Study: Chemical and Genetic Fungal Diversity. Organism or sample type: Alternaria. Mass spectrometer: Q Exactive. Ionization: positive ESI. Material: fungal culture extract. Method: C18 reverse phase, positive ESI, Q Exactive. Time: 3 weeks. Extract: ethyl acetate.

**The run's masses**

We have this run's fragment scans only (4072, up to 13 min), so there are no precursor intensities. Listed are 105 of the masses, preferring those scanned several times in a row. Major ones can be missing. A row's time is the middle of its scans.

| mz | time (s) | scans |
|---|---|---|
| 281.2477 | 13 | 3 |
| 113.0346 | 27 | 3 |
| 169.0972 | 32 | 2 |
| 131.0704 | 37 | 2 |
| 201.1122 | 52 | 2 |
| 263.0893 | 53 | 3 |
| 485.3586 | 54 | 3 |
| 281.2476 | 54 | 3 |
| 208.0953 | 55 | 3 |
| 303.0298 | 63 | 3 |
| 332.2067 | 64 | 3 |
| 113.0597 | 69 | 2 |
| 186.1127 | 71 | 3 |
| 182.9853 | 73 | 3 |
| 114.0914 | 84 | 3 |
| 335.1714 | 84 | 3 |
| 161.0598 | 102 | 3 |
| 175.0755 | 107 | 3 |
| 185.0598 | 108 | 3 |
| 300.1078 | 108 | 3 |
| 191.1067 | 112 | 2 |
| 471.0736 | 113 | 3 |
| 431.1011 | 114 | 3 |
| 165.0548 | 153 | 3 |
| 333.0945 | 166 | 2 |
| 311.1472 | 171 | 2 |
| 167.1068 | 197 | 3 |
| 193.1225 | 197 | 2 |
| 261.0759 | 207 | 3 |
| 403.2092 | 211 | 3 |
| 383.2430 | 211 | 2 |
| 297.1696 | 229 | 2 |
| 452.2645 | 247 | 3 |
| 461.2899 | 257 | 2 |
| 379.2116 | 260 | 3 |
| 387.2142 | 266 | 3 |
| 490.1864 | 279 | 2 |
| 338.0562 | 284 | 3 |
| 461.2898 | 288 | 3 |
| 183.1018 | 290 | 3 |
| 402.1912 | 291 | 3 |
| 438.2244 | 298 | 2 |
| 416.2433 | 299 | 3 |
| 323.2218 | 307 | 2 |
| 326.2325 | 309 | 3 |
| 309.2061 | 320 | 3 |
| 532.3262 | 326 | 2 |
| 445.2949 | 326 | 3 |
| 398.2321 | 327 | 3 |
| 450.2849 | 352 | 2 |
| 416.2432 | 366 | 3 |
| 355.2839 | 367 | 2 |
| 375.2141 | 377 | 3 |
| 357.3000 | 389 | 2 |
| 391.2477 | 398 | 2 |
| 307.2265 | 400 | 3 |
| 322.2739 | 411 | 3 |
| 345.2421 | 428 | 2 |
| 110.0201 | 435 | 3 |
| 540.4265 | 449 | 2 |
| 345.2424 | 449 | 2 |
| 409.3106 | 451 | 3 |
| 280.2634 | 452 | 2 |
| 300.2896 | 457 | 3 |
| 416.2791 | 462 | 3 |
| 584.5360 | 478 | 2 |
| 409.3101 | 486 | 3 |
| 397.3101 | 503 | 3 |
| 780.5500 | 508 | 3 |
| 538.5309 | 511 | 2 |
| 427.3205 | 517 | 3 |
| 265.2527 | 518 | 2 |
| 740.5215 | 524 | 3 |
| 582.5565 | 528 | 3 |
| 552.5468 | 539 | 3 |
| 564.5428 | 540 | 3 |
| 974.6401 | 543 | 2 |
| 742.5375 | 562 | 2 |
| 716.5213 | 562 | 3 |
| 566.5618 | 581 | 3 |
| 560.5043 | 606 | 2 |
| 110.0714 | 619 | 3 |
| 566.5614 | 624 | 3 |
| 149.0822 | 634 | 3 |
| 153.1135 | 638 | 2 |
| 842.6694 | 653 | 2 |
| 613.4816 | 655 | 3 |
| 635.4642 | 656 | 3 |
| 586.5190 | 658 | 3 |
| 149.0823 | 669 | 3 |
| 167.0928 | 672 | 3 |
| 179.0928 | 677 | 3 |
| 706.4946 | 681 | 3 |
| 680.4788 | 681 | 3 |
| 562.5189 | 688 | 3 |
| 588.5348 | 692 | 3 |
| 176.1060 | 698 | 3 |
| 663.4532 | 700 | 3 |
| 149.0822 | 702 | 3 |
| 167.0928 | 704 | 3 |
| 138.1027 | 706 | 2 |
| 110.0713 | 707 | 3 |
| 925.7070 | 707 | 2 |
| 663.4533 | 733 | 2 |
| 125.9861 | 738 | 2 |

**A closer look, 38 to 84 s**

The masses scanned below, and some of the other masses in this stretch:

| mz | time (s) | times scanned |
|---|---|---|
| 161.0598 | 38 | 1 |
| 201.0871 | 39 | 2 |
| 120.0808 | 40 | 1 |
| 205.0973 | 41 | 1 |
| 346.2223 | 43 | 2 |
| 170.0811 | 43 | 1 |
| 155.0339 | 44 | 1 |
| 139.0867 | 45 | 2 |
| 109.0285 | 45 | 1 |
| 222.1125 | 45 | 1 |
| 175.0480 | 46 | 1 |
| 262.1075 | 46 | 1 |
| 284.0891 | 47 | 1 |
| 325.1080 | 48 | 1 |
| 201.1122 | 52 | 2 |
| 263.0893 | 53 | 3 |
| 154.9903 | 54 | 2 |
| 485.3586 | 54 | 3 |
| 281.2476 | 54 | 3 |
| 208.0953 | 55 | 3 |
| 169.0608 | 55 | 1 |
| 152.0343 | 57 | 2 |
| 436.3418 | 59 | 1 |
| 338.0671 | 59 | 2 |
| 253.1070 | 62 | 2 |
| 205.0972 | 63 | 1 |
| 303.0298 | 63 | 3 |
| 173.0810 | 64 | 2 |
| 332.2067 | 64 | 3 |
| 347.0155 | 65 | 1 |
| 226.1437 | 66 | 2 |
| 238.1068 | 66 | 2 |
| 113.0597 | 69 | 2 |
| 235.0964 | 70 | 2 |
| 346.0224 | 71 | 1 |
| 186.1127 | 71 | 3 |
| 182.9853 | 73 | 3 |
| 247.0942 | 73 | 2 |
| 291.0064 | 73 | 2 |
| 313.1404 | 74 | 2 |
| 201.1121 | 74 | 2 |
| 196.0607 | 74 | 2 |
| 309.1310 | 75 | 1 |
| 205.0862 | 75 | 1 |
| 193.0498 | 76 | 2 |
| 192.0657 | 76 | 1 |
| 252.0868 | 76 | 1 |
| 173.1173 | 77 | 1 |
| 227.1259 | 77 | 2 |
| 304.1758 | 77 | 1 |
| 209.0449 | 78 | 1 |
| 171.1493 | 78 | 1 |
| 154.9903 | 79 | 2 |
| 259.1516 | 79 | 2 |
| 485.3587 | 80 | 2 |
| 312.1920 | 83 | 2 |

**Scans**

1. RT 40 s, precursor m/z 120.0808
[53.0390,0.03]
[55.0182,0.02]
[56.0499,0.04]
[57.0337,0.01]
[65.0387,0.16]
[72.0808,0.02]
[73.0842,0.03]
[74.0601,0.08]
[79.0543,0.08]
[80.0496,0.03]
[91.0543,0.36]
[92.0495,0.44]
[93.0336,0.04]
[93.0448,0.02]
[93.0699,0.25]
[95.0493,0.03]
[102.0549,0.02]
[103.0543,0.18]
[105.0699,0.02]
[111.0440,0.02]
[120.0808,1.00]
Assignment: The ion is C8H10N+.
Peak formulas, by exact mass:
  m/z 53.0390 C4H5+ (C4H5N lost)
  m/z 56.0499 C3H6N+ (C5H4 lost)
  m/z 65.0387 C5H5+ (C3H5N lost)
  m/z 79.0543 C6H7+ (C2H3N lost)
  m/z 80.0496 C5H6N+ (C3H4 lost)
  m/z 91.0543 C7H7+ (CH3N lost)
  m/z 92.0495 C6H6N+ (C2H4 lost)
  m/z 93.0699 C7H9+ (HCN lost)
  m/z 103.0543 C8H7+ (NH3 lost)
  m/z 120.0808 C8H10N+ precursor

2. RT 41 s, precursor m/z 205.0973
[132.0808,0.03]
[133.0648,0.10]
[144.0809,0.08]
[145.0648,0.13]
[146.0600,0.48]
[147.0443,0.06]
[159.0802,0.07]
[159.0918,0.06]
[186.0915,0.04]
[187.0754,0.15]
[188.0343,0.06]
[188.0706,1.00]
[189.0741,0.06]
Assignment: Tentative: Tryptophan (C11H12N2O2, [M+H]+), NC(Cc1c[nH]c2ccccc12)C(=O)O, or a close isomer. The spectrum does not separate it from O=C(O)CNCc1c[nH]c2ccccc12.
Peak formulas, by exact mass:
  m/z 132.0808 C9H10N+ (C2H3NO2 lost)
  m/z 144.0809 C10H10N+ (CH3NO2 lost)
  m/z 146.0600 C9H8NO+ (C2H5NO lost)
  m/z 159.0918 C10H11N2+ (CH2O2 lost)
  m/z 188.0706 C11H10NO2+ (NH3 lost)

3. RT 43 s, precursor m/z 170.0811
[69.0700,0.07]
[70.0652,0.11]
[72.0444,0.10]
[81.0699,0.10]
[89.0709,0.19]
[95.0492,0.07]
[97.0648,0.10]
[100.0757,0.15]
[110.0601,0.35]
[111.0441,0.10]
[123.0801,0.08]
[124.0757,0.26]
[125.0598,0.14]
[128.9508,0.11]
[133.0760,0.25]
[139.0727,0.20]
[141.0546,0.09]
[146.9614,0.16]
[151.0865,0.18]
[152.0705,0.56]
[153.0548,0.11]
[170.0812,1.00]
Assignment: Likely formula C8H11NO3 ([M+H]+, ion C8H12NO3+).
Peak formulas, by exact mass:
  m/z 69.0700 C5H9+
  m/z 70.0652 C4H8N+
  m/z 72.0444 C3H6NO+ (C5H6O2 lost)
  m/z 81.0699 C6H9+ (C2H3NO3 lost)
  m/z 95.0492 C6H7O+ (C2H5NO2 lost)
  m/z 97.0648 C6H9O+ (C2H3NO2 lost)
  m/z 100.0757 C5H10NO+ (C3H2O2 lost)
  m/z 110.0601 C6H8NO+ (C2H4O2 lost)
  m/z 111.0441 C6H7O2+ (C2H5NO lost)
  m/z 124.0757 C7H10NO+ (CH2O2 lost)
  m/z 125.0598 C7H9O2+ (CH3NO lost)
  m/z 141.0546 C7H9O3+ (CH3N lost)
  m/z 152.0705 C8H10NO2+ (H2O lost)
  m/z 153.0548 C8H9O3+ (NH3 lost)
  m/z 170.0812 C8H12NO3+ precursor

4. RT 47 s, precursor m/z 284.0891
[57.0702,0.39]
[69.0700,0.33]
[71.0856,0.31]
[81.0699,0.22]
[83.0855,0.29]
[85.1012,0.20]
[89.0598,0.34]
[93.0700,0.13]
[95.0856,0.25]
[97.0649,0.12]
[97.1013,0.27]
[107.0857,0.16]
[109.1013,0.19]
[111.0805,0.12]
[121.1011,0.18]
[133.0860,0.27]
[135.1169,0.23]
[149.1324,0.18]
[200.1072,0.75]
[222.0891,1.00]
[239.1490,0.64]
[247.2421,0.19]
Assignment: Ion formula probably C14H15NNaO4+. This ion alone may not settle the call.
Peak formulas, by exact mass:
  m/z 57.0702 C4H9+
  m/z 69.0700 C5H9+
  m/z 71.0856 C5H11+
  m/z 81.0699 C6H9+
  m/z 83.0855 C6H11+
  m/z 93.0700 C7H9+
  m/z 95.0856 C7H11+
  m/z 97.0649 C6H9O+
  m/z 107.0857 C8H11+
  m/z 109.1013 C8H13+
  m/z 111.0805 C7H11O+
  m/z 200.1072 C13H14NO+ (CHNaO3 lost)
  m/z 222.0891 C13H13NNaO+ (CH2O3 lost)

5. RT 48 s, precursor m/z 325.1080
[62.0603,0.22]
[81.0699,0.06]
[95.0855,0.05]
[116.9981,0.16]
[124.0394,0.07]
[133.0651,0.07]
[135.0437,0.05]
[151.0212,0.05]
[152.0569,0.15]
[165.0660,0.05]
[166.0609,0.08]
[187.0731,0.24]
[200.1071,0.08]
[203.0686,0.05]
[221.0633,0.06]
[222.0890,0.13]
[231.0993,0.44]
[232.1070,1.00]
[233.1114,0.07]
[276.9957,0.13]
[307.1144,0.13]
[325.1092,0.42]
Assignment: Small ions: 124.0394 C6H6NO2+, 95.0855 C7H11+, 81.0699 C6H9+, 62.0603 C2H8NO+. Formula: undetermined. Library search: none.

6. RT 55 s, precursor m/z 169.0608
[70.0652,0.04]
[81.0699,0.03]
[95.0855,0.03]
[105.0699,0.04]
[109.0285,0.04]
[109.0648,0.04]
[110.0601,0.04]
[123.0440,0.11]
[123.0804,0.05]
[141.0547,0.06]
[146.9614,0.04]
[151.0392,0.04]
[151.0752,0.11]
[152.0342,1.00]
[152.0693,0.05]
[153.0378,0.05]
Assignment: The ion is C7H9N2O3+.
Peak formulas, by exact mass:
  m/z 109.0285 C6H5O2+ (CH4N2O lost)
  m/z 152.0342 C7H6NO3+ (NH3 lost)

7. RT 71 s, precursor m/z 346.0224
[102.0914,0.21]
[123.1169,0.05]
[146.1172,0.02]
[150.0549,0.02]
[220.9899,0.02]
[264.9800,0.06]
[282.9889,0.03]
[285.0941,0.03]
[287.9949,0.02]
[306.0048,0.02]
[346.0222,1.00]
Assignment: Small ions: 123.1169 C9H15+, 102.0914 C5H12NO+. Tentative formulas, best first: C12H12NO9S+, score 0.28. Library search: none.

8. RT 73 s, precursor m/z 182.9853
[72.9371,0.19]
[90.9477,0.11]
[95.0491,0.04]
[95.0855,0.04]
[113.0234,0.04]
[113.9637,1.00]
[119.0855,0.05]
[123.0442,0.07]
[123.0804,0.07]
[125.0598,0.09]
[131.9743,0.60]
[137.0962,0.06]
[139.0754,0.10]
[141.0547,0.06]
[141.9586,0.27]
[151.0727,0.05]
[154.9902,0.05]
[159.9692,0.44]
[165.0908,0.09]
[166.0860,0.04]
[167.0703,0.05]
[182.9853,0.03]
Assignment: Likely iron adduct ion: FeC5H7N2O2+. This scan alone may not settle the call.

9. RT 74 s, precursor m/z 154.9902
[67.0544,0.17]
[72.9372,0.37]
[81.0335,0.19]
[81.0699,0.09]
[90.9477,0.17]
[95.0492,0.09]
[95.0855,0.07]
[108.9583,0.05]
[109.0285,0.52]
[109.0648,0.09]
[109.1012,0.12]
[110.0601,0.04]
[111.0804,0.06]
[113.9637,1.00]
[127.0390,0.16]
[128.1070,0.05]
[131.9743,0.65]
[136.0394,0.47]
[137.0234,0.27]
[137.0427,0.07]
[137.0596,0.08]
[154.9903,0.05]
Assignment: Likely iron adduct ion: FeC4H7N2O+.

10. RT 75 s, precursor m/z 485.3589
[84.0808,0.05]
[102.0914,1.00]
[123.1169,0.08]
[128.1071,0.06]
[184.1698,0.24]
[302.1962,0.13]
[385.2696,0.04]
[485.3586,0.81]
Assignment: [M+H]+ of C26H48N2O6, probably CC1(C)CC(OC(=O)CCC(=O)OC2CC(C)(C)N(CCO)C(C)(C)C2)CC(C)(C)N1CCO. Likely class: Piperidines.
Peak formulas, by exact mass:
  m/z 84.0808 C5H10N+ tetrahydropyridinium (piperidine type)
  m/z 102.0914 C5H12NO+
  m/z 123.1169 C9H15+
  m/z 128.1071 C7H14NO+
  m/z 184.1698 C11H22NO+ (*C1CC(C)(C)N(CCO)C(C)(C)C1)
  m/z 302.1962 C15H28NO5+ (*OC(=O)CCC(=O)OC1CC(C)(C)N(CCO)C(C)(C)C1)
  m/z 485.3586 C26H49N2O6+ precursor
Structure candidates for C26H48N2O6 [M+H]+, most likely first:
  CC1(C)CC(OC(=O)CCC(=O)OC2CC(C)(C)N(CCO)C(C)(C)C2)CC(C)(C)N1CCO (0.72)
  CCON1C(C)(C)CC(OC(=O)CCC(=O)OC2CC(C)(C)N(OCC)C(C)(C)C2)CC1(C)C (0.04)
  something else (0.24)

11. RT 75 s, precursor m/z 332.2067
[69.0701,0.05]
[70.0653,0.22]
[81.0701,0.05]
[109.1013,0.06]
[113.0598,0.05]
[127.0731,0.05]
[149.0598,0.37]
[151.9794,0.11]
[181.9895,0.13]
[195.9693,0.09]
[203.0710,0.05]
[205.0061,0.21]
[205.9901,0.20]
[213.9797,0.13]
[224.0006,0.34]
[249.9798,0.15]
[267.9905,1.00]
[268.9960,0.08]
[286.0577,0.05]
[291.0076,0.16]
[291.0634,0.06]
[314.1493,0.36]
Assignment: Ion formula probably C16H30NO6+. This scan alone may not settle the call. Much of the strong signal is not assigned to this ion.

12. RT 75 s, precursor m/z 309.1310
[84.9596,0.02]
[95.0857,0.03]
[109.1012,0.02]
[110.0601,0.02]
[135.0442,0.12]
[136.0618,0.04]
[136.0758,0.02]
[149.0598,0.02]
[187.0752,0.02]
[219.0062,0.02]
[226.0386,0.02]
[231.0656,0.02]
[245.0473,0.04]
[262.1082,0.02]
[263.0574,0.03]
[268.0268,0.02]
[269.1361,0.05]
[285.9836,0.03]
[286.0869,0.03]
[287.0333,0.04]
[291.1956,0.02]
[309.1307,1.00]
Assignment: Ion formula probably C14H22NaO6+.

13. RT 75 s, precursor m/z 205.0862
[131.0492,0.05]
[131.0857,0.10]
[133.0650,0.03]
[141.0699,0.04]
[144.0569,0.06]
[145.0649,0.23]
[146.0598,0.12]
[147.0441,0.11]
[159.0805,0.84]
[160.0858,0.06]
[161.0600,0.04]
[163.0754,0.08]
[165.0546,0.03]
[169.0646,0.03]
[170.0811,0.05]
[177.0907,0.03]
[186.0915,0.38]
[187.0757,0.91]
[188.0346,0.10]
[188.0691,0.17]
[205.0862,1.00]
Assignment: Likely formula C12H12O3 ([M+H]+, ion C12H13O3+).
Peak formulas, by exact mass:
  m/z 131.0492 C9H7O+ (C3H6O2 lost)
  m/z 131.0857 C10H11+ (C2H2O3 lost)
  m/z 141.0699 C11H9+ (CH2O2 + H2O lost)
  m/z 145.0649 C10H9O+ (C2H4O2 lost)
  m/z 147.0441 C9H7O2+ (C3H6O lost)
  m/z 159.0805 C11H11O+ (CH2O2 lost)
  m/z 161.0600 C10H9O2+ (C2H4O lost)
  m/z 163.0754 C10H11O2+ (C2H2O lost)
  m/z 187.0757 C12H11O2+ (H2O lost)
  m/z 205.0862 C12H13O3+ precursor

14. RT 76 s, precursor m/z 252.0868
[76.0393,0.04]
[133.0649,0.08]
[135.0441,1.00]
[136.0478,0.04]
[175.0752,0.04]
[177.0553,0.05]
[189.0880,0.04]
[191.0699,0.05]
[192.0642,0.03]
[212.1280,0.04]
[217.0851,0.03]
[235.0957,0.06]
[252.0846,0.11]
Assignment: Ion formula probably C12H14NO5+.
Peak formulas, by exact mass:
  m/z 133.0649 C9H9O+
  m/z 135.0441 C8H7O2+
  m/z 175.0752 C11H11O2+ (CH3NO3 lost)
  m/z 177.0553 C10H9O3+ (C2H5NO2 lost)
  m/z 191.0699 C11H11O3+ (CH3NO2 lost)
  m/z 252.0846 C12H14NO5+ precursor

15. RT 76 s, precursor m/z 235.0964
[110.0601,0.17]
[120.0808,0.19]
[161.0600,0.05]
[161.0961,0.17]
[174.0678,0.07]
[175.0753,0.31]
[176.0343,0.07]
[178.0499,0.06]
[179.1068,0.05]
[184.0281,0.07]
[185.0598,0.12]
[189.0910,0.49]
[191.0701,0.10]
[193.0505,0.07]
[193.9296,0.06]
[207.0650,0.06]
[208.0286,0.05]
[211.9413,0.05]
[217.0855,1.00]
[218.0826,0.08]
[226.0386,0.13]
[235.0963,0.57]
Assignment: Precursor loses H2O to 217.0855, CH2O2 to 189.0910, C2H4O2 to 175.0753, C2H2O3 to 161.0961. Tentative formulas, best first: C13H15O4+, score 0.95. If right, neutral C13H14O4, [M+H]+. If C13H15O4+: fragment formulas: 217.0855 C13H13O3+, 207.0650 C11H11O4+, 193.0505 C10H9O4+, 191.0701 C11H11O3+, 189.0910 C12H13O2+, 185.0598 C12H9O2+, 179.1068 C11H15O2+, 175.0753 C11H11O2+, 161.0961 C11H13O+, 161.0600 C10H9O2+. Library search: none.

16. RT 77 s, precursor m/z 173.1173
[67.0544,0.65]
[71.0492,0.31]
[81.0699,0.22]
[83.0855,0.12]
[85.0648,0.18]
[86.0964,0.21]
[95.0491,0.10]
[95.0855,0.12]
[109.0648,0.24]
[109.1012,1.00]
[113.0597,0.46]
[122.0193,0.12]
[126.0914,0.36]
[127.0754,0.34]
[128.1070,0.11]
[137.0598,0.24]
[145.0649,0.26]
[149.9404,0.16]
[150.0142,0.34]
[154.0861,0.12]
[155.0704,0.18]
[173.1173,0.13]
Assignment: Precursor loses C2H6O to 127.0754, CH2O2 + H2O to 109.1012. Small ions: 128.1070 C7H14NO+, 127.0754 C7H11O2+, 126.0914 C7H12NO+, 113.0597 C6H9O2+, 109.1012 C8H13+, 95.0855 C7H11+, 85.0648 C5H9O+, 83.0855 C6H11+, 81.0699 C6H9+, 71.0492 C4H7O+, 67.0544 C5H7+. Formula: undetermined. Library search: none.

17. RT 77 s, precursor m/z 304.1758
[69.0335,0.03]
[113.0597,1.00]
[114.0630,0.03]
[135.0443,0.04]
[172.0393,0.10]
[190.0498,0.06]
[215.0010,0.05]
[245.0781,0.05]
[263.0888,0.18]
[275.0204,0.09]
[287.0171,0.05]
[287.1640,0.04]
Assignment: [M+NH4]+ of C14H22O6, probably C=C(C)C(=O)OCCOCCOCCOC(=O)C(=C)C.
Peak formulas, by exact mass:
  m/z 113.0597 C6H9O2+ (*CCOC(=O)C(=C)C)
Structure candidates for C14H22O6 [M+NH4]+, most likely first:
  C=C(C)C(=O)OCCOCCOCCOC(=O)C(=C)C (0.71)
  something else (0.29)

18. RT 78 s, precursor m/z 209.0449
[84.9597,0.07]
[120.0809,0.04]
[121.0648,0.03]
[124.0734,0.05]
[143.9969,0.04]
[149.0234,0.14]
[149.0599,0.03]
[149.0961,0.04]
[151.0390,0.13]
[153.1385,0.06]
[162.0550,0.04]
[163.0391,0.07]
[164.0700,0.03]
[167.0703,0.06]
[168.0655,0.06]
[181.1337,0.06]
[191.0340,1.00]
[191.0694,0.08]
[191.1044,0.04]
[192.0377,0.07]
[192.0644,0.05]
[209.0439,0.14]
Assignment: Ion formula probably C10H9O5+.
Peak formulas, by exact mass:
  m/z 149.0234 C8H5O3+ (C2H4O2 lost)
  m/z 151.0390 C8H7O3+ (C2H2O2 lost)
  m/z 163.0391 C9H7O3+ (CH2O2 lost)
  m/z 191.0340 C10H7O4+ (H2O lost)
  m/z 209.0439 C10H9O5+ precursor

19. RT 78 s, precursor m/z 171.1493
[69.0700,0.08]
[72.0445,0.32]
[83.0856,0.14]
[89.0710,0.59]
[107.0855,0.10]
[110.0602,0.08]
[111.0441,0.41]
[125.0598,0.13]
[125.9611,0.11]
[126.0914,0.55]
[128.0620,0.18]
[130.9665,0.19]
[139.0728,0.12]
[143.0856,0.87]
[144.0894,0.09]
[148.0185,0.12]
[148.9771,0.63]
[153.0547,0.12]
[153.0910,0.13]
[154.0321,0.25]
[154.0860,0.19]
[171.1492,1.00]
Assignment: The ion is C9H19N2O+. This scan alone may not settle the call.

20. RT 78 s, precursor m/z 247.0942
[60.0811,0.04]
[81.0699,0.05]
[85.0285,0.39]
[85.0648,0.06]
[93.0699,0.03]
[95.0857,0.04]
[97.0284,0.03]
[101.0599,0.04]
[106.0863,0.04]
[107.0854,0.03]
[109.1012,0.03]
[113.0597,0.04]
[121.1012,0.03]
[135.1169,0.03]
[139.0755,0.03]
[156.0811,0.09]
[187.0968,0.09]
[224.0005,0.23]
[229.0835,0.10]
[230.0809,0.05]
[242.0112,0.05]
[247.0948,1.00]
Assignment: Likely formula C12H16O4 ([M+Na]+, ion C12H16NaO4+). This scan alone may not settle the call.
Peak formulas, by exact mass:
  m/z 81.0699 C6H9+
  m/z 85.0285 C4H5O2+
  m/z 85.0648 C5H9O+
  m/z 93.0699 C7H9+
  m/z 95.0857 C7H11+
  m/z 97.0284 C5H5O2+
  m/z 101.0599 C5H9O2+
  m/z 107.0854 C8H11+
  m/z 109.1012 C8H13+
  m/z 113.0597 C6H9O2+
  m/z 135.1169 C10H15+
  m/z 139.0755 C8H11O2+
  m/z 187.0968 C9H15O4+ (C3HNa lost)
  m/z 229.0835 C12H14NaO3+ (H2O lost)
  m/z 247.0948 C12H16NaO4+ precursor

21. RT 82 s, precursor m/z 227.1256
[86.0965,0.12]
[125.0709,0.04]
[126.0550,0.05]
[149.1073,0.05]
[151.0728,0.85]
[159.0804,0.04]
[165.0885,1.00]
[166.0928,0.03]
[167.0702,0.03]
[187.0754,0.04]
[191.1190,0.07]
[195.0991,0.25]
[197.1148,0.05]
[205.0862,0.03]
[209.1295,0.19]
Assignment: Precursor loses CH4O to 195.0991. Small ions: 149.1073 C9H13N2+, 86.0965 C5H12N+. Formula: undetermined. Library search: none.

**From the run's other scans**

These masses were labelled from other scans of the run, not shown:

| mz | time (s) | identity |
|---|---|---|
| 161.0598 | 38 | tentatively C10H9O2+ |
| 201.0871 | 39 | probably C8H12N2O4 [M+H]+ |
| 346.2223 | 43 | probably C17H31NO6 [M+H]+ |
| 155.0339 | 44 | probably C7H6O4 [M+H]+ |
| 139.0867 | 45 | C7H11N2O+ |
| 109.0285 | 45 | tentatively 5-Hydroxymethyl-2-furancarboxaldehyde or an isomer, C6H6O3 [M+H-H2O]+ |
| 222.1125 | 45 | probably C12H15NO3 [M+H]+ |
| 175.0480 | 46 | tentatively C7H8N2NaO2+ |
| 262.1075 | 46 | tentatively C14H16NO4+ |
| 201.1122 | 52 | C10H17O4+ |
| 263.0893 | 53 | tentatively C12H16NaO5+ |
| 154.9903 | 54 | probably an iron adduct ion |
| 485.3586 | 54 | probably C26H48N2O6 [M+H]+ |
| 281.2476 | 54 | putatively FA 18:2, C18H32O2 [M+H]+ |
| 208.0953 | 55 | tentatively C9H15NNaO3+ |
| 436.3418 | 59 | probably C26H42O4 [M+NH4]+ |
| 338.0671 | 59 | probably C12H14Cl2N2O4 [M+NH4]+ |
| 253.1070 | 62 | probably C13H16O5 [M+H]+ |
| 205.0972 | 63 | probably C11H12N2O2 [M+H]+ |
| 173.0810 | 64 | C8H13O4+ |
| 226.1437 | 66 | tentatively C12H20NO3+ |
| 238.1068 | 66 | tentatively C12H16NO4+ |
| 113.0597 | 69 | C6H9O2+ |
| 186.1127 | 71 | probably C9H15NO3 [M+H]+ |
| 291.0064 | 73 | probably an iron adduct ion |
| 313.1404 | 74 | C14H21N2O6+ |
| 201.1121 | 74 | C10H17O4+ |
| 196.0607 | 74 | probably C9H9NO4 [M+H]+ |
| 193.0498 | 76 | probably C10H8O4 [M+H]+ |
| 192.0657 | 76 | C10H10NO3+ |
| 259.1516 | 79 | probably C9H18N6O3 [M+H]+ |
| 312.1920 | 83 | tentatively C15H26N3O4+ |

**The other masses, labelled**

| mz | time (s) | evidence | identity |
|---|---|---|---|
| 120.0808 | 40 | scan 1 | C8H10N+ |
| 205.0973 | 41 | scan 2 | tentatively Tryptophan or an isomer, C11H12N2O2 [M+H]+ |
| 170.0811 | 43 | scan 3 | probably C8H11NO3 [M+H]+ |
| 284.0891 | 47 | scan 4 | tentatively C14H15NNaO4+ |
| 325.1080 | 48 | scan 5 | unknown |
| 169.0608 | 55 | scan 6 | C7H9N2O3+ |
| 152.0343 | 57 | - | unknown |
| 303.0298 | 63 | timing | probably [M+H-H2O]+ of the molecule that gives 338.0671 (C12H14Cl2N2O4) |
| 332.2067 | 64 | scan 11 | tentatively C16H30NO6+ (the spectrum may be mixed) |
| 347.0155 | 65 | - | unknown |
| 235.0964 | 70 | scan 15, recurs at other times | unknown (perhaps background, or a peak's tail) |
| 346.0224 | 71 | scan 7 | unknown |
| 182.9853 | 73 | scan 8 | probably an iron adduct ion |
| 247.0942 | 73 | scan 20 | probably C12H16O4 [M+Na]+ |
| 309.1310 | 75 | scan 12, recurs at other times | tentatively C14H22NaO6+ (perhaps background, or a peak's tail) |
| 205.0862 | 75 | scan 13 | probably C12H12O3 [M+H]+ |
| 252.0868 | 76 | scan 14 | tentatively C12H14NO5+ |
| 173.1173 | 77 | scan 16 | unknown |
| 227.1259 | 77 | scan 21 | unknown |
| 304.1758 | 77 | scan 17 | likely C=C(C)C(=O)OCCOCCOCCOC(=O)C(=C)C, C14H22O6 [M+NH4]+, usually a lab contaminant |
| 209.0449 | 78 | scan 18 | tentatively C10H9O5+ |
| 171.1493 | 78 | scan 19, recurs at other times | probably C9H19N2O+ (perhaps background, or a peak's tail) |
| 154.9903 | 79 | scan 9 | probably an iron adduct ion |
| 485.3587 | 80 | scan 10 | likely CC1(C)CC(OC(=O)CCC(=O)OC2CC(C)(C)N(CCO)C(C)(C)C2)CC(C)(C)N1CCO, C26H48N2O6 [M+H]+, usually a lab contaminant |

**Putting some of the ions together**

- At 59 s, 2 masses probably come from one molecule, C12H14Cl2N2O4: 338.0671 [M+NH4]+ and 303.0298 [M+H-H2O]+.